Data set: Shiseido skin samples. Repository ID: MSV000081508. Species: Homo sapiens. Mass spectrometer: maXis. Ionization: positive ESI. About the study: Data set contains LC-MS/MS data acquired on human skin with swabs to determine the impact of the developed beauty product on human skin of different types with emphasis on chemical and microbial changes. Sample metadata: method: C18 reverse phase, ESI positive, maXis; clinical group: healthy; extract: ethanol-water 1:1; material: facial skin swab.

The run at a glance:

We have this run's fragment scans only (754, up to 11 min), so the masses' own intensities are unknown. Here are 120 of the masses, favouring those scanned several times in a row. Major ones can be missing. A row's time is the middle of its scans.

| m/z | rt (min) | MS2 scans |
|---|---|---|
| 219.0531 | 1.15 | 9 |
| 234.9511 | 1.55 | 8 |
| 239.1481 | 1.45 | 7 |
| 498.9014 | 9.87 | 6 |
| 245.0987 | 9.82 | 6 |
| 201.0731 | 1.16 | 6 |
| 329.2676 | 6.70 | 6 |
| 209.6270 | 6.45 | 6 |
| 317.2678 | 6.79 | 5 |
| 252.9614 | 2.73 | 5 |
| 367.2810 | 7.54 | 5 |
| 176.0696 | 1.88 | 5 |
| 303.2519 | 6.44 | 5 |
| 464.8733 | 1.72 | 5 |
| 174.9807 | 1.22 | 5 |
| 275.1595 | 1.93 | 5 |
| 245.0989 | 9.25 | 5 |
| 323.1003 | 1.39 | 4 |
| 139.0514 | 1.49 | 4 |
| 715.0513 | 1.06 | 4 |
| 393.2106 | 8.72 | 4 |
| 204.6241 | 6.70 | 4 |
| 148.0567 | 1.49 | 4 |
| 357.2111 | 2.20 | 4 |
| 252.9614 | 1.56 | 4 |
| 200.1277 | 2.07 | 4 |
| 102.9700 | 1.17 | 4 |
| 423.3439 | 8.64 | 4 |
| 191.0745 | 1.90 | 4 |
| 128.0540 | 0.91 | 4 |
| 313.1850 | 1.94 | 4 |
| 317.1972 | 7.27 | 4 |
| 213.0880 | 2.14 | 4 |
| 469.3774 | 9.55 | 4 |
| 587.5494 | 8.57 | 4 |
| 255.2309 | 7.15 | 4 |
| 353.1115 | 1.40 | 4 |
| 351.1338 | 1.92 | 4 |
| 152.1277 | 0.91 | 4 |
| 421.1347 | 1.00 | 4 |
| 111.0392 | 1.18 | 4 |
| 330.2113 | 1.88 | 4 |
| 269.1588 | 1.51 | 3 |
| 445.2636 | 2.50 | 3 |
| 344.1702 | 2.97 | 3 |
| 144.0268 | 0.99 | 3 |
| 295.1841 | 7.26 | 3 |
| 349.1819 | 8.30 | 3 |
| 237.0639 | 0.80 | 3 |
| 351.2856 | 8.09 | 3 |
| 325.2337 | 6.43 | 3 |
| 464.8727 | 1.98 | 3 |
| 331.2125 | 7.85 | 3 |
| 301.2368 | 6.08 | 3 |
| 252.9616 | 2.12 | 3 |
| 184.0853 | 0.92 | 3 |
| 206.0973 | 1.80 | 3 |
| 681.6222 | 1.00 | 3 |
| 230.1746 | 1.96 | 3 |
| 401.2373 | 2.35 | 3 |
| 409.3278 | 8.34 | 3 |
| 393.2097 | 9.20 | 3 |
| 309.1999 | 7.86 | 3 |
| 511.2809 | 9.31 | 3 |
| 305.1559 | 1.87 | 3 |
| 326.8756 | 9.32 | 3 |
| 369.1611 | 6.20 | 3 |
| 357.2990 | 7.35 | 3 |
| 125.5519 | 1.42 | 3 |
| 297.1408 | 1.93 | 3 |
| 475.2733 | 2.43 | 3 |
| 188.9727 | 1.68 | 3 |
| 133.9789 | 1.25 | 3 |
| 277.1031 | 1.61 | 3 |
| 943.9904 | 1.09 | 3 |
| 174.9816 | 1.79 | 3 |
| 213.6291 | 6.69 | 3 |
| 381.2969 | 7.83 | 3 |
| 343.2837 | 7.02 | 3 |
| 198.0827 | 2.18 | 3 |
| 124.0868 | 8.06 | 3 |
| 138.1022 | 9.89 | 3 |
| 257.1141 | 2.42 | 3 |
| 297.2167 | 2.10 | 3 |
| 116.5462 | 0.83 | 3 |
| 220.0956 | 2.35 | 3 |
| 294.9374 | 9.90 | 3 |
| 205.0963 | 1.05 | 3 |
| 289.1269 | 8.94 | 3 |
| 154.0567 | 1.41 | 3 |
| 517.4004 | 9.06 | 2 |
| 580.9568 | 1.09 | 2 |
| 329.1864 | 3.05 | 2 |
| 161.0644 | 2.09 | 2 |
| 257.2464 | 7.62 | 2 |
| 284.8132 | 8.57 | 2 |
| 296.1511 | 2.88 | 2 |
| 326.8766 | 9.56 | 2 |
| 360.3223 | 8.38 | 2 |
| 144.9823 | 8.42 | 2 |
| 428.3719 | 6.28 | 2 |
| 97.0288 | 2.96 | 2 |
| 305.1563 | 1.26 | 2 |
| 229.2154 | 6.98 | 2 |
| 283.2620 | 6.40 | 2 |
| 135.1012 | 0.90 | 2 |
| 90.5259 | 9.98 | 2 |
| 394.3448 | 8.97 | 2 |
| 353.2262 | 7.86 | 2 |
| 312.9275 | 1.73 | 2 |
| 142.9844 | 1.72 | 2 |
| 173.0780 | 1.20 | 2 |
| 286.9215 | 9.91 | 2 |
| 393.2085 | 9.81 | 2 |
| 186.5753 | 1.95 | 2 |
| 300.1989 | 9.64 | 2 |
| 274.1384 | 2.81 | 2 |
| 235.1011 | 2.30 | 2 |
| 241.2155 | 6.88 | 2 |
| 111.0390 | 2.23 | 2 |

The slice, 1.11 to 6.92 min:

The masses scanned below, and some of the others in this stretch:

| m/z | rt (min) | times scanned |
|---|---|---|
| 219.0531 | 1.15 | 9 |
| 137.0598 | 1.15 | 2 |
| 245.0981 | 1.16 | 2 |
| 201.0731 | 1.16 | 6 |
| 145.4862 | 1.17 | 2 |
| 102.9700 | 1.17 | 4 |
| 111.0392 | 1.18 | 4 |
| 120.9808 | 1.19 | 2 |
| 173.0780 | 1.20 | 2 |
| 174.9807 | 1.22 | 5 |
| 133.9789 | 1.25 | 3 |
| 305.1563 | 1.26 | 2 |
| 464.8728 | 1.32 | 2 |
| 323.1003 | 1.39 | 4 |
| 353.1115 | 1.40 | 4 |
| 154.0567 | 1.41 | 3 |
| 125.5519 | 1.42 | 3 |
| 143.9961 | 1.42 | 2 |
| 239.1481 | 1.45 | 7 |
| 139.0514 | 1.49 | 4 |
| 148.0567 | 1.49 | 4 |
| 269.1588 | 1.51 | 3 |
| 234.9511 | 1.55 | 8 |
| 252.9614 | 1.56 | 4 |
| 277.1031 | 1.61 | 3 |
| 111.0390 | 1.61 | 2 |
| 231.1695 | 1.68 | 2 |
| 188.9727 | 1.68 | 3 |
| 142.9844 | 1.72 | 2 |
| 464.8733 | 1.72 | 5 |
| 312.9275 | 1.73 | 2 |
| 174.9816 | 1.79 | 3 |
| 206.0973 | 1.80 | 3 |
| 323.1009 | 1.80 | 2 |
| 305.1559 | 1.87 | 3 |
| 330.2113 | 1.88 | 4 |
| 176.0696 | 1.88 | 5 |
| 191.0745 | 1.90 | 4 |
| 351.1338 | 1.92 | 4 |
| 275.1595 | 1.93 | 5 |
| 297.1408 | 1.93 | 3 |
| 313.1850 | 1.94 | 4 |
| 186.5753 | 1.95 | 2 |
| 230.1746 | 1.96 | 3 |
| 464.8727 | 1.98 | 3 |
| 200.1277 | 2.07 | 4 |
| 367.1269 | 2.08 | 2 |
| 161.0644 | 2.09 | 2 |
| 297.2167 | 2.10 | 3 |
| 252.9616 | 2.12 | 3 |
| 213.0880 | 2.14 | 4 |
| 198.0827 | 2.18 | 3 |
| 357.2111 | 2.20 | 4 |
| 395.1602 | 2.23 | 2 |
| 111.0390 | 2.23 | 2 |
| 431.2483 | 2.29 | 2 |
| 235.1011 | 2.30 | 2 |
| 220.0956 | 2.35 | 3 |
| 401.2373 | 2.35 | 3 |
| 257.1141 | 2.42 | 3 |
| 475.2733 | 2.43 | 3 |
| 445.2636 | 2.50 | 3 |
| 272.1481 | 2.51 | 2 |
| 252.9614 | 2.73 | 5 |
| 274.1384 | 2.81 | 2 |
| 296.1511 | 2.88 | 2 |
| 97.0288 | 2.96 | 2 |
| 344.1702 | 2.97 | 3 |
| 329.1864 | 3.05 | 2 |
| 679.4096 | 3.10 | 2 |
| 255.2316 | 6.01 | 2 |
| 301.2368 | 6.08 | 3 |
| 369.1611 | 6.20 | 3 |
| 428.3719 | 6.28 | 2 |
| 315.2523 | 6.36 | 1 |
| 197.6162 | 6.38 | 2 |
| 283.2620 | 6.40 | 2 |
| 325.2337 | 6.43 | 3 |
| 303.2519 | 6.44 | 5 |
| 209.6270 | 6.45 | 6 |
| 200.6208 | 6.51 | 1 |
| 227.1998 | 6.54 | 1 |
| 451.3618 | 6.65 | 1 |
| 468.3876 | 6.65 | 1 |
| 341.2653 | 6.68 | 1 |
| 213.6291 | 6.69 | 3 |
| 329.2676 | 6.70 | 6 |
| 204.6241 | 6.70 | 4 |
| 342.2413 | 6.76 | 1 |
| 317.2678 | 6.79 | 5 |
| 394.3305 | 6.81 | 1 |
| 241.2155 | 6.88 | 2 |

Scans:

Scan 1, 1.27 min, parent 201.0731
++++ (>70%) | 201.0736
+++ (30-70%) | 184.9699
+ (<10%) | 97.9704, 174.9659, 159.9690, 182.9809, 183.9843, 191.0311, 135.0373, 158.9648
Reads as inorganic or metal-containing ion. This scan alone may not settle the call.

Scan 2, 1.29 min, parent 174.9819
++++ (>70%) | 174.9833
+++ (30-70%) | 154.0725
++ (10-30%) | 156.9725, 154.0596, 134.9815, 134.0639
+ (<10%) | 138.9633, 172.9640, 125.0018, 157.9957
Reads as inorganic or metal-containing ion. This scan alone may not settle the call.

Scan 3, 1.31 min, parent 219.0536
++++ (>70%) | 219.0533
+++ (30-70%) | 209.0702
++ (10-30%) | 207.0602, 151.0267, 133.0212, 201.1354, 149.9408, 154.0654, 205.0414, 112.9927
Best ion formula, uncertain: C14H7N2O+. Another ion of the same compound would help confirm this. Some main peaks are unassigned, so the spectrum may be mixed.

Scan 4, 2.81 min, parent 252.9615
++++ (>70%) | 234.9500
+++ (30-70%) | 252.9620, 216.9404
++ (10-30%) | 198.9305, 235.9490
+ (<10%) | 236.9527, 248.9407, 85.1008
Reads as inorganic or metal-containing ion.

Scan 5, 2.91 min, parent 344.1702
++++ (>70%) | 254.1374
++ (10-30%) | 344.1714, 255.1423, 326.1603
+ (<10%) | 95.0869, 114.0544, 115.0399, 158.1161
Formula candidates: C16H26NO7+ 0.81; C14H27NNaO7+ 0.17. Top candidate: [M+H]+ of C16H25NO7. If C16H26NO7+: assigned ions: 326.1603 C16H24NO6+, 254.1374 C13H20NO4+, 95.0869 C7H11+. Mass differences fit H2O to 326.1603.

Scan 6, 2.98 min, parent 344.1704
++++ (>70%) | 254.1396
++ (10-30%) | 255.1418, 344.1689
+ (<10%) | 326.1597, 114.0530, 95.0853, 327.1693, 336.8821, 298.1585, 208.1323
Formula candidates: C14H27NNaO7+ 0.18.

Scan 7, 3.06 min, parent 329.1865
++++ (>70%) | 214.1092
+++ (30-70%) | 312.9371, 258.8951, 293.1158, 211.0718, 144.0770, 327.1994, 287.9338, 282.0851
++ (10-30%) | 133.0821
Best ion formula, uncertain: C19H25N2O3+. This scan alone may not settle the call. Some main peaks are unassigned, so the spectrum may be mixed.

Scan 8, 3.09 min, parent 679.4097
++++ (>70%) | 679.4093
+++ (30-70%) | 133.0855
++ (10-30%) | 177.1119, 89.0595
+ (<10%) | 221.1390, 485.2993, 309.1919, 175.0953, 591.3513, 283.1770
Tentatively HO-PEG15-OH, OCCOCCOCCOCCOCCOCCOCCOCCOCCOCCOCCOCCOCCOCCOCCO (C30H62O16, [M+H]+). Likely class: Organooxygen compounds.
Chance of each structure for C30H62O16 [M+H]+:
  HO-PEG15-OH, OCCOCCOCCOCCOCCOCCOCCOCCOCCOCCOCCOCCOCCOCCOCCO (0.68)
  something else (0.32)
Peaks:
  89.0595 = C4H9O2+
  133.0855 = C6H13O3+
  175.0953 = C8H15O4+
  177.1119 = C8H17O4+
  221.1390 = C10H21O5+
  283.1770 = C12H27O7+
  309.1919 = C14H29O7+
  485.2993 = C22H45O11+
  679.4093 = C30H63O16+ (precursor)

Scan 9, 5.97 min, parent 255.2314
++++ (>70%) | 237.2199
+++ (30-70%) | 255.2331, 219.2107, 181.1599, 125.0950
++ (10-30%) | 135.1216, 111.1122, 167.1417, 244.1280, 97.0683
Ion C16H31O2+, likely [M+H]+ of C16H30O2; structure open.
Peaks:
  125.0950 = C8H13O+
  167.1417 = C11H19O+
  181.1599 = C12H21O+
  219.2107 = C16H27+
  237.2199 = C16H29O+
  255.2331 = C16H31O2+ (precursor)

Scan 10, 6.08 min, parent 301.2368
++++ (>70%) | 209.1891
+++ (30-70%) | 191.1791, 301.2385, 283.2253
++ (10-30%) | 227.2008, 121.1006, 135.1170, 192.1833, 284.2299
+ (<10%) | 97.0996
Ion C17H33O4+, likely [M+H]+ of C17H32O4; structure open. Likely class: Glycerolipids.
Peaks:
  97.0996 = C7H13+
  121.1006 = C9H13+
  135.1170 = C10H15+
  191.1791 = C14H23+
  209.1891 = C14H25O+
  227.2008 = C14H27O2+
  283.2253 = C17H31O3+
  301.2385 = C17H33O4+ (precursor)

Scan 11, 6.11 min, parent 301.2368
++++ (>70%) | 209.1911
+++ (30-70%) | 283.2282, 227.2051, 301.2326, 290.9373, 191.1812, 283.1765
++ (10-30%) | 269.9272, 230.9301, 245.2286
Best ion formula, uncertain: C17H33O4+. This scan alone may not settle the call. Some main peaks are unassigned, so the spectrum may be mixed.

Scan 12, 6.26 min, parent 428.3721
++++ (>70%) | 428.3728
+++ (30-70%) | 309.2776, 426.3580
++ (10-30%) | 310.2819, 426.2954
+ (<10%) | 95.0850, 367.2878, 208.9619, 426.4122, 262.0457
Best ion formula, uncertain: C25H50NO4+. This scan alone may not settle the call.
Peaks:
  95.0850 = C7H11+
  309.2776 = C20H37O2+
  428.3728 = C25H50NO4+ (precursor)

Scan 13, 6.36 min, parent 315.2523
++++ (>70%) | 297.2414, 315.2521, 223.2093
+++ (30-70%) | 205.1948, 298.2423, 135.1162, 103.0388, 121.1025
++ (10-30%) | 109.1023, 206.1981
Likely the lipid MG 15:1 (C18H34O4, [M+H]+).

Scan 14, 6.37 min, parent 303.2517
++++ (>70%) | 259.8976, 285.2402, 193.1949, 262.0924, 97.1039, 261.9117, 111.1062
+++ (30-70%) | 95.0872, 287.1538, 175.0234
Best ion formula, uncertain: C17H35O4+. Some main peaks are unassigned, so the spectrum may be mixed.

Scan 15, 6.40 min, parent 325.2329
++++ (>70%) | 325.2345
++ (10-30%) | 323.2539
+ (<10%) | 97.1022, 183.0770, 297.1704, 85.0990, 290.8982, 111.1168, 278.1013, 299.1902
Best ion formula, uncertain: C17H34NaO4+. Another ion of the same compound would help confirm this.

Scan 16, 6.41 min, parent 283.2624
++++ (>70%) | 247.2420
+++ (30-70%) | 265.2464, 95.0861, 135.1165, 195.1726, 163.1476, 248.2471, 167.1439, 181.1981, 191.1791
Composition C18H35O2+; not identified further. Some main peaks are unassigned, so the spectrum may be mixed.

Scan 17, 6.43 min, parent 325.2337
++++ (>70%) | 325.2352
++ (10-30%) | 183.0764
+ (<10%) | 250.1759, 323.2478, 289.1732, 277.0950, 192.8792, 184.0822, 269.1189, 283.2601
Composition C17H34NaO4+; not identified further. Another ion of the same compound would help confirm this.

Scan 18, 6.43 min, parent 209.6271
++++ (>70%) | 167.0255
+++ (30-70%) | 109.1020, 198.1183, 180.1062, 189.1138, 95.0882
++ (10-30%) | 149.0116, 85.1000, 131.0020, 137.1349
No annotation.

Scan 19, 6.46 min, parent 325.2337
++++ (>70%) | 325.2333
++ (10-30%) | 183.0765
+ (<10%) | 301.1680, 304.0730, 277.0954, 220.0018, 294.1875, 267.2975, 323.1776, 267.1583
Composition C17H34NaO4+; not identified further. Another ion of the same compound would help confirm this.

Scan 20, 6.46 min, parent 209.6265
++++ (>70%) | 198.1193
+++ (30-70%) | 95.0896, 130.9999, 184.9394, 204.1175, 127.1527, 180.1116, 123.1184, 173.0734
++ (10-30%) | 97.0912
Not annotated.

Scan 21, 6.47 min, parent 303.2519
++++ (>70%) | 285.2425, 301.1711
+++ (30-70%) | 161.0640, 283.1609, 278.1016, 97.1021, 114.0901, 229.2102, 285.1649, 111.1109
Tentatively the lipid MG 14:0 (C17H34O4, [M+H]+). Some main peaks are unassigned, so the spectrum may be mixed.

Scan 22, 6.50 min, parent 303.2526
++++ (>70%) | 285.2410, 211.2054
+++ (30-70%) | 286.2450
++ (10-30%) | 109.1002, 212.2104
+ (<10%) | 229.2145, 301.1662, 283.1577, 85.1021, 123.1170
Likely the lipid MG 14:0 (C17H34O4, [M+H]+). This scan alone may not settle the call.
Peaks:
  85.1021 = C6H13+
  109.1002 = C8H13+
  123.1170 = C9H15+
  211.2054 = C14H27O+
  229.2145 = C14H29O2+
  285.2410 = C17H33O3+

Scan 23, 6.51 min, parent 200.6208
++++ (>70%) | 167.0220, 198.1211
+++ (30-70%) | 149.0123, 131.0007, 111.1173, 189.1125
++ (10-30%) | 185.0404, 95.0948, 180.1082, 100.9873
Unknown.

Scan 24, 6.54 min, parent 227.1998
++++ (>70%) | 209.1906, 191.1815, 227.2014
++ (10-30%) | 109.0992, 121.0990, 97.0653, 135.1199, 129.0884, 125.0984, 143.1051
Tentatively delta-Tetradecalactone, CCCCCCCCCC1CCCC(=O)O1 or a related isomer (C14H26O2, [M+H]+). This scan alone may not settle the call.
Chance of each structure for C14H26O2 [M+H]+:
  delta-Tetradecalactone, CCCCCCCCCC1CCCC(=O)O1 (0.33)
  gamma-Tetradecalactone, CCCCCCCCCCC1CCC(=O)O1 (0.07)
  8-heptyloxocan-2-one, CCCCCCCC1CCCCCC(=O)O1 (0.03)
  something else (0.57)
Peaks:
  97.0653 = C6H9O+
  143.1051 = C8H15O2+
  191.1815 = C14H23+
  209.1906 = C14H25O+
  227.2014 = C14H27O2+ (precursor)

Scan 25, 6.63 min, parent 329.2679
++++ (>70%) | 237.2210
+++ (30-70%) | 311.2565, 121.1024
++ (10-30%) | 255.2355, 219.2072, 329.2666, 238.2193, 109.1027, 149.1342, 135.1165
Ion C19H37O4+, likely [M+H]+ of C19H36O4; structure open.
Peaks:
  109.1027 = C8H13+
  121.1024 = C9H13+
  135.1165 = C10H15+
  149.1342 = C11H17+
  237.2210 = C16H29O+
  311.2565 = C19H35O3+
  329.2666 = C19H37O4+ (precursor)

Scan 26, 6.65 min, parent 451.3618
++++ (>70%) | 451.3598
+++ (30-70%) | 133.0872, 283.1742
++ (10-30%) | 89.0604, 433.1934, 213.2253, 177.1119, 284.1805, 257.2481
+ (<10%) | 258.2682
Ion C24H51O7+, likely [M+H]+ of C24H50O7; structure open.
Chance of each structure for C24H50O7 [M+H]+:
  Hexaethylene glycol monododecyl ether, CCCCCCCCCCCCOCCOCCOCCOCCOCCOCCO (0.38)
  CCCCCCCCOCCOCCOCCOCCOCCOCCCCCCO (0.06)
  CCCCCCOCCOCCOCCOCCOCCOCCOCCCCCC (0.05)
  CCCCCCCOCCOCCOCCOCCOCCOCCOCCCCC (0.04)
  something else (0.47)
Peaks:
  257.2481 = C16H33O2+
  283.1742 = C12H27O7+
  451.3598 = C24H51O7+ (precursor)

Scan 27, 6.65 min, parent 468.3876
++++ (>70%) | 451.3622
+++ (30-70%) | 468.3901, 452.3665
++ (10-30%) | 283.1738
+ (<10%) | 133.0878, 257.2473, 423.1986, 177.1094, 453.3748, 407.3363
Appears at about the same time as scan 26, and the two masses fit one molecule, C24H50O7, as [M+H]+ there and [M+NH4]+ here. Tentatively Hexaethylene glycol monododecyl ether, CCCCCCCCCCCCOCCOCCOCCOCCOCCOCCO or a related isomer (C24H50O7, [M+NH4]+). Likely class: Organooxygen compounds.
Peaks:
  257.2473 = C16H33O2+
  283.1738 = C12H27O7+
  407.3363 = C22H47O6+
  451.3622 = C24H51O7+
  468.3901 = C24H54NO7+ (precursor)

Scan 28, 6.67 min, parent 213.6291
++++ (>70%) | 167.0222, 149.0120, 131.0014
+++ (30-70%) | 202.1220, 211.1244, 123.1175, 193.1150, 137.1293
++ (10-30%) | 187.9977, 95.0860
Not annotated.

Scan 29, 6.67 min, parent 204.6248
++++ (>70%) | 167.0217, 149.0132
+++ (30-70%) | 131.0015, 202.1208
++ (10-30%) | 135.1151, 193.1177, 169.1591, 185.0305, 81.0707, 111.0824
No confident match or formula.

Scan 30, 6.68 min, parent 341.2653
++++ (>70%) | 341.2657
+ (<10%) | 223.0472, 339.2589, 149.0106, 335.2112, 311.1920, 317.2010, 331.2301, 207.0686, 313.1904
Composition C18H38NaO4+; not identified further. Another ion of the same compound would help confirm this.

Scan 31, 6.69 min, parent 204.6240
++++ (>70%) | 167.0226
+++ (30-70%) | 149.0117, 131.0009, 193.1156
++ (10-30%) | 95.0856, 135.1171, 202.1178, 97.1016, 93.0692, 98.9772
Unassigned.

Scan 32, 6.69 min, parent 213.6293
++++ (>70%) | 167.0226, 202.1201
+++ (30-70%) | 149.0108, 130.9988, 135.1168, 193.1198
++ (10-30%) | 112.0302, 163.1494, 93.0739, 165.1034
No confident match or formula.

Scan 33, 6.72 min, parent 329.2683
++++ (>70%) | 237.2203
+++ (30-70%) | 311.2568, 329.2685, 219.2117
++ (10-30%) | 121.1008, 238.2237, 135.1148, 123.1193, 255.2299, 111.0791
Ion C19H37O4+, likely [M+H]+ of C19H36O4; structure open. This scan alone may not settle the call.
Peaks:
  111.0791 = C7H11O+
  121.1008 = C9H13+
  219.2117 = C16H27+
  237.2203 = C16H29O+
  255.2299 = C16H31O2+
  311.2568 = C19H35O3+
  329.2685 = C19H37O4+ (precursor)

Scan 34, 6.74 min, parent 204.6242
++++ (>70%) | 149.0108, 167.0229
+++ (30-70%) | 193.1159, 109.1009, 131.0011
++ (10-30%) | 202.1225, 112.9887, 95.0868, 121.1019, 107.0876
Not annotated.

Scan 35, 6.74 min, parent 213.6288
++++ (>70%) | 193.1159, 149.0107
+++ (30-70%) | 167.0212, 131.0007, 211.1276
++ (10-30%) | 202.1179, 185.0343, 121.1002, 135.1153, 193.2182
Not annotated.

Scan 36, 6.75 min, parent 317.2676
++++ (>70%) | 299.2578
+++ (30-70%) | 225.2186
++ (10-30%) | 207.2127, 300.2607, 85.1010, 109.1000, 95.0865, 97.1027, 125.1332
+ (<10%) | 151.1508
Likely the lipid MG 15:0 (C18H36O4, [M+H]+).
Peaks:
  85.1010 = C6H13+
  95.0865 = C7H11+
  97.1027 = C7H13+
  109.1000 = C8H13+
  125.1332 = C9H17+
  207.2127 = C15H27+
  299.2578 = C18H35O3+

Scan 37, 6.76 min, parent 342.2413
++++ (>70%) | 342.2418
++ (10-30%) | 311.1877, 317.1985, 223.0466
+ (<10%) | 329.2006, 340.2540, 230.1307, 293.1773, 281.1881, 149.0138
Unknown.

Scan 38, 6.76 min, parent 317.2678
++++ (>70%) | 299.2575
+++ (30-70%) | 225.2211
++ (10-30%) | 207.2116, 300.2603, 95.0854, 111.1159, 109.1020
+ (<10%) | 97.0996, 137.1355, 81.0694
Likely the lipid MG 15:0 (C18H36O4, [M+H]+).
Peaks:
  81.0694 = C6H9+
  95.0854 = C7H11+
  97.0996 = C7H13+
  109.1020 = C8H13+
  111.1159 = C8H15+
  207.2116 = C15H27+
  225.2211 = C15H29O+
  299.2575 = C18H35O3+

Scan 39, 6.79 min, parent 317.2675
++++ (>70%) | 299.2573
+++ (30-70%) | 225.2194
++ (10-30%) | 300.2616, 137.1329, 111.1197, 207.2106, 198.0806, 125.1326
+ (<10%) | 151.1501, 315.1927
Ion C18H37O4+, likely [M+H]+ of C18H36O4; structure open. This scan alone may not settle the call.
Peaks:
  125.1326 = C9H17+
  137.1329 = C10H17+
  151.1501 = C11H19+
  207.2106 = C15H27+
  225.2194 = C15H29O+
  299.2573 = C18H35O3+

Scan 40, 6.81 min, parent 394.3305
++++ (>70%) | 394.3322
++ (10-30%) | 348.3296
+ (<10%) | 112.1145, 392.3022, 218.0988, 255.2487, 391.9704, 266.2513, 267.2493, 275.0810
Best ion formula, uncertain: C24H44NO3+.

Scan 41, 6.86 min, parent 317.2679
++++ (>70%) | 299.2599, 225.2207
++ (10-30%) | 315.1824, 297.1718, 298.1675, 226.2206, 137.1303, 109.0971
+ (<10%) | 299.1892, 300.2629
Tentatively the lipid MG 15:0 (C18H36O4, [M+H]+). This scan alone may not settle the call.
Peaks:
  225.2207 = C15H29O+
  299.2599 = C18H35O3+

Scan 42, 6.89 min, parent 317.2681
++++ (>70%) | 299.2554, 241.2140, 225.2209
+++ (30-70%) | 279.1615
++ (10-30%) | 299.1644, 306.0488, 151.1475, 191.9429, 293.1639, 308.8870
Tentatively the lipid MG 15:0 (C18H36O4, [M+H]+).
Peaks:
  151.1475 = C11H19+
  225.2209 = C15H29O+
  241.2140 = C15H29O2+
  299.2554 = C18H35O3+

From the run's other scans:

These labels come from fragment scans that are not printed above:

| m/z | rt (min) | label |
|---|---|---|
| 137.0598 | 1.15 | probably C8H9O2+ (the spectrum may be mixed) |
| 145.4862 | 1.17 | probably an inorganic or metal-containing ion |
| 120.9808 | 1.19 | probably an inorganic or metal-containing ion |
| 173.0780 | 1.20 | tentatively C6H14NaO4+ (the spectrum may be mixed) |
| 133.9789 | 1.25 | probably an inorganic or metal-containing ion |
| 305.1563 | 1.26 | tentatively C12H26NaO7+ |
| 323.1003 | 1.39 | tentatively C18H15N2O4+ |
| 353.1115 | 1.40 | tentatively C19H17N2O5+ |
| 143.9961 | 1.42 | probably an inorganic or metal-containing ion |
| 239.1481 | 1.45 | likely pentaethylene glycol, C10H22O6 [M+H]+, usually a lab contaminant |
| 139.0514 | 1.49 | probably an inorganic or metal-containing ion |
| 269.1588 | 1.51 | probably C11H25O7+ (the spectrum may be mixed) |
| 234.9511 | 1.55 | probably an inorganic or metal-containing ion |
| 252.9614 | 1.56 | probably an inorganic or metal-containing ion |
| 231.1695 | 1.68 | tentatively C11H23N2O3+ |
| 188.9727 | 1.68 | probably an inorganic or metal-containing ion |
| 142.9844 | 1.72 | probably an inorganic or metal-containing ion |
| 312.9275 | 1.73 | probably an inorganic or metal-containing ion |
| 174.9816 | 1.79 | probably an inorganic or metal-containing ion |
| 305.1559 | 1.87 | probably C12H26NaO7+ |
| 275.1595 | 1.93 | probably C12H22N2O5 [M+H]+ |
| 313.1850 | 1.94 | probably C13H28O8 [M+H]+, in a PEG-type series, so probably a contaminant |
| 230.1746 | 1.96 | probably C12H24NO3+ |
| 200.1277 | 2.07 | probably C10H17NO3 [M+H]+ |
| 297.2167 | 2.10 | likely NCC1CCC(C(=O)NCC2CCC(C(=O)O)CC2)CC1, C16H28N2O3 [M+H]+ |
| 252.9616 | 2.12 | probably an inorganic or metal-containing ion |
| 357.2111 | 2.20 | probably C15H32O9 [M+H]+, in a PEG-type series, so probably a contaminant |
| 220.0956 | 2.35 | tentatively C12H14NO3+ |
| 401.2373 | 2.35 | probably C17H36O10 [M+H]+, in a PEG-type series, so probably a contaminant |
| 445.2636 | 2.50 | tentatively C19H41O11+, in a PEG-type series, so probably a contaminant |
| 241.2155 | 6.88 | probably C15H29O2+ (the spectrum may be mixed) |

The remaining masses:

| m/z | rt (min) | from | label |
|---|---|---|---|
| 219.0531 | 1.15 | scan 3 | tentatively C14H7N2O+ (the spectrum may be mixed) |
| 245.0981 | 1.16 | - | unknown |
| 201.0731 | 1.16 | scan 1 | probably an inorganic or metal-containing ion |
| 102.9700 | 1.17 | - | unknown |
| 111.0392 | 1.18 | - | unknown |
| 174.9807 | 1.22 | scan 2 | probably an inorganic or metal-containing ion |
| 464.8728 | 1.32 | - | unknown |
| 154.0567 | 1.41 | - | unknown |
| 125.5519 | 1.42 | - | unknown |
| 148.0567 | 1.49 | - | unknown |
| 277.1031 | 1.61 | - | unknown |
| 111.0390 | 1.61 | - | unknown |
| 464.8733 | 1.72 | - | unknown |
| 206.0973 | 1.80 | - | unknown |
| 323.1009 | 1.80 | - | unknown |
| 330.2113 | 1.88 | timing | probably [M+NH4]+ of the molecule that gives 313.1850 (C13H28O8), in a PEG-type series, so probably a contaminant |
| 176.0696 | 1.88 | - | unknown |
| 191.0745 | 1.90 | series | probably a PEG-type polymer or detergent, in a series 44.026 Da apart in neutral mass |
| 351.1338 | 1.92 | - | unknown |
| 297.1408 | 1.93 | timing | probably [M+Na]+ of the molecule that gives 275.1595 (C12H22N2O5) |
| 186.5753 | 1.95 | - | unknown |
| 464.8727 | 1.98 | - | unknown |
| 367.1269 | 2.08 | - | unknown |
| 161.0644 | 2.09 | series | probably a PEG-type polymer or detergent, in a series 44.026 Da apart in neutral mass |
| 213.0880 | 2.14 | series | probably a PEG-type polymer or detergent, in a series 44.026 Da apart in neutral mass |
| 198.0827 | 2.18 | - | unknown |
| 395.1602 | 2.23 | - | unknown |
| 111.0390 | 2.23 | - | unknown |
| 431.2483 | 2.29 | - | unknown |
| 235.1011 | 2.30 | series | probably a PEG-type polymer or detergent, in a series 44.026 Da apart in neutral mass |
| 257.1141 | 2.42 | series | probably a PEG-type polymer or detergent, in a series 44.026 Da apart in neutral mass |
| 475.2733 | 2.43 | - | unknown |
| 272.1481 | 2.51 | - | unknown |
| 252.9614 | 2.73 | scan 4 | probably an inorganic or metal-containing ion |
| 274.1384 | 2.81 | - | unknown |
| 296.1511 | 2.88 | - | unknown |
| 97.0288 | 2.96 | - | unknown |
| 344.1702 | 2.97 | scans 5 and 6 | unknown |
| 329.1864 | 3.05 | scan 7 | tentatively C19H25N2O3+ (the spectrum may be mixed) |
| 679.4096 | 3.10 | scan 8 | tentatively HO-PEG15-OH, C30H62O16 [M+H]+, usually a lab contaminant |
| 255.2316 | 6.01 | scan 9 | probably C16H30O2 [M+H]+ |
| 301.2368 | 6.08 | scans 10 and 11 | probably C17H32O4 [M+H]+ |
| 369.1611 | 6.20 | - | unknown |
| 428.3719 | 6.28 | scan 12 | tentatively C25H50NO4+ |
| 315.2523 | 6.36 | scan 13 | likely MG 15:1, C18H34O4 [M+H]+ |
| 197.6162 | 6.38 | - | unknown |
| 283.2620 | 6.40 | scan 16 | probably C18H35O2+ (the spectrum may be mixed) |
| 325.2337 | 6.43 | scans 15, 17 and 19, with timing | probably [M+Na]+ of the molecule that gives 303.2519 (likely MG 14:0) |
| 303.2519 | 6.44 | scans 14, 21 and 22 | likely MG 14:0, C17H34O4 [M+H]+ |
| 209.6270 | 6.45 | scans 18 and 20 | unknown |
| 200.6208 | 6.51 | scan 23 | unknown |
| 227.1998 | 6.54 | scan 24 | tentatively delta-Tetradecalactone or an isomer, C14H26O2 [M+H]+ |
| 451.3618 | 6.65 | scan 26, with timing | probably [M+H]+ of the molecule that gives 468.3876 (tentatively Hexaethylene glycol monododecyl ether or an isomer), usually a lab contaminant |
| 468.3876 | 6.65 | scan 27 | tentatively Hexaethylene glycol monododecyl ether or an isomer, C24H50O7 [M+NH4]+, usually a lab contaminant |
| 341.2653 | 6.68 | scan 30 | probably C18H38NaO4+ |
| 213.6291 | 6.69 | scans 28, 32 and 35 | unknown |
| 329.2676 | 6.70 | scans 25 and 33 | probably C19H36O4 [M+H]+ |
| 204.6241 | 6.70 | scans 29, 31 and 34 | unknown |
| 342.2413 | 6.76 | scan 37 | unknown |
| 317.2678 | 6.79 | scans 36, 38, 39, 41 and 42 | likely MG 15:0, C18H36O4 [M+H]+ |
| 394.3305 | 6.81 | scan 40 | tentatively C24H44NO3+ |

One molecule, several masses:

- At 1.93 min, 2 masses probably come from one molecule, C12H22N2O5: 275.1595 [M+H]+ and 297.1408 [M+Na]+.
- At 1.94 min, 2 masses probably come from one molecule, C13H28O8, in a PEG-type series, so probably a contaminant: 313.1850 [M+H]+ and 330.2113 [M+NH4]+.
- At 6.44 min, 2 masses probably come from one molecule, likely MG 14:0 (C17H34O4): 303.2519 [M+H]+ and 325.2337 [M+Na]+.
- At 6.65 min, 2 masses probably come from one molecule, tentatively Hexaethylene glycol monododecyl ether or an isomer (C24H50O7), usually a lab contaminant: 468.3876 [M+NH4]+ and 451.3618 [M+H]+.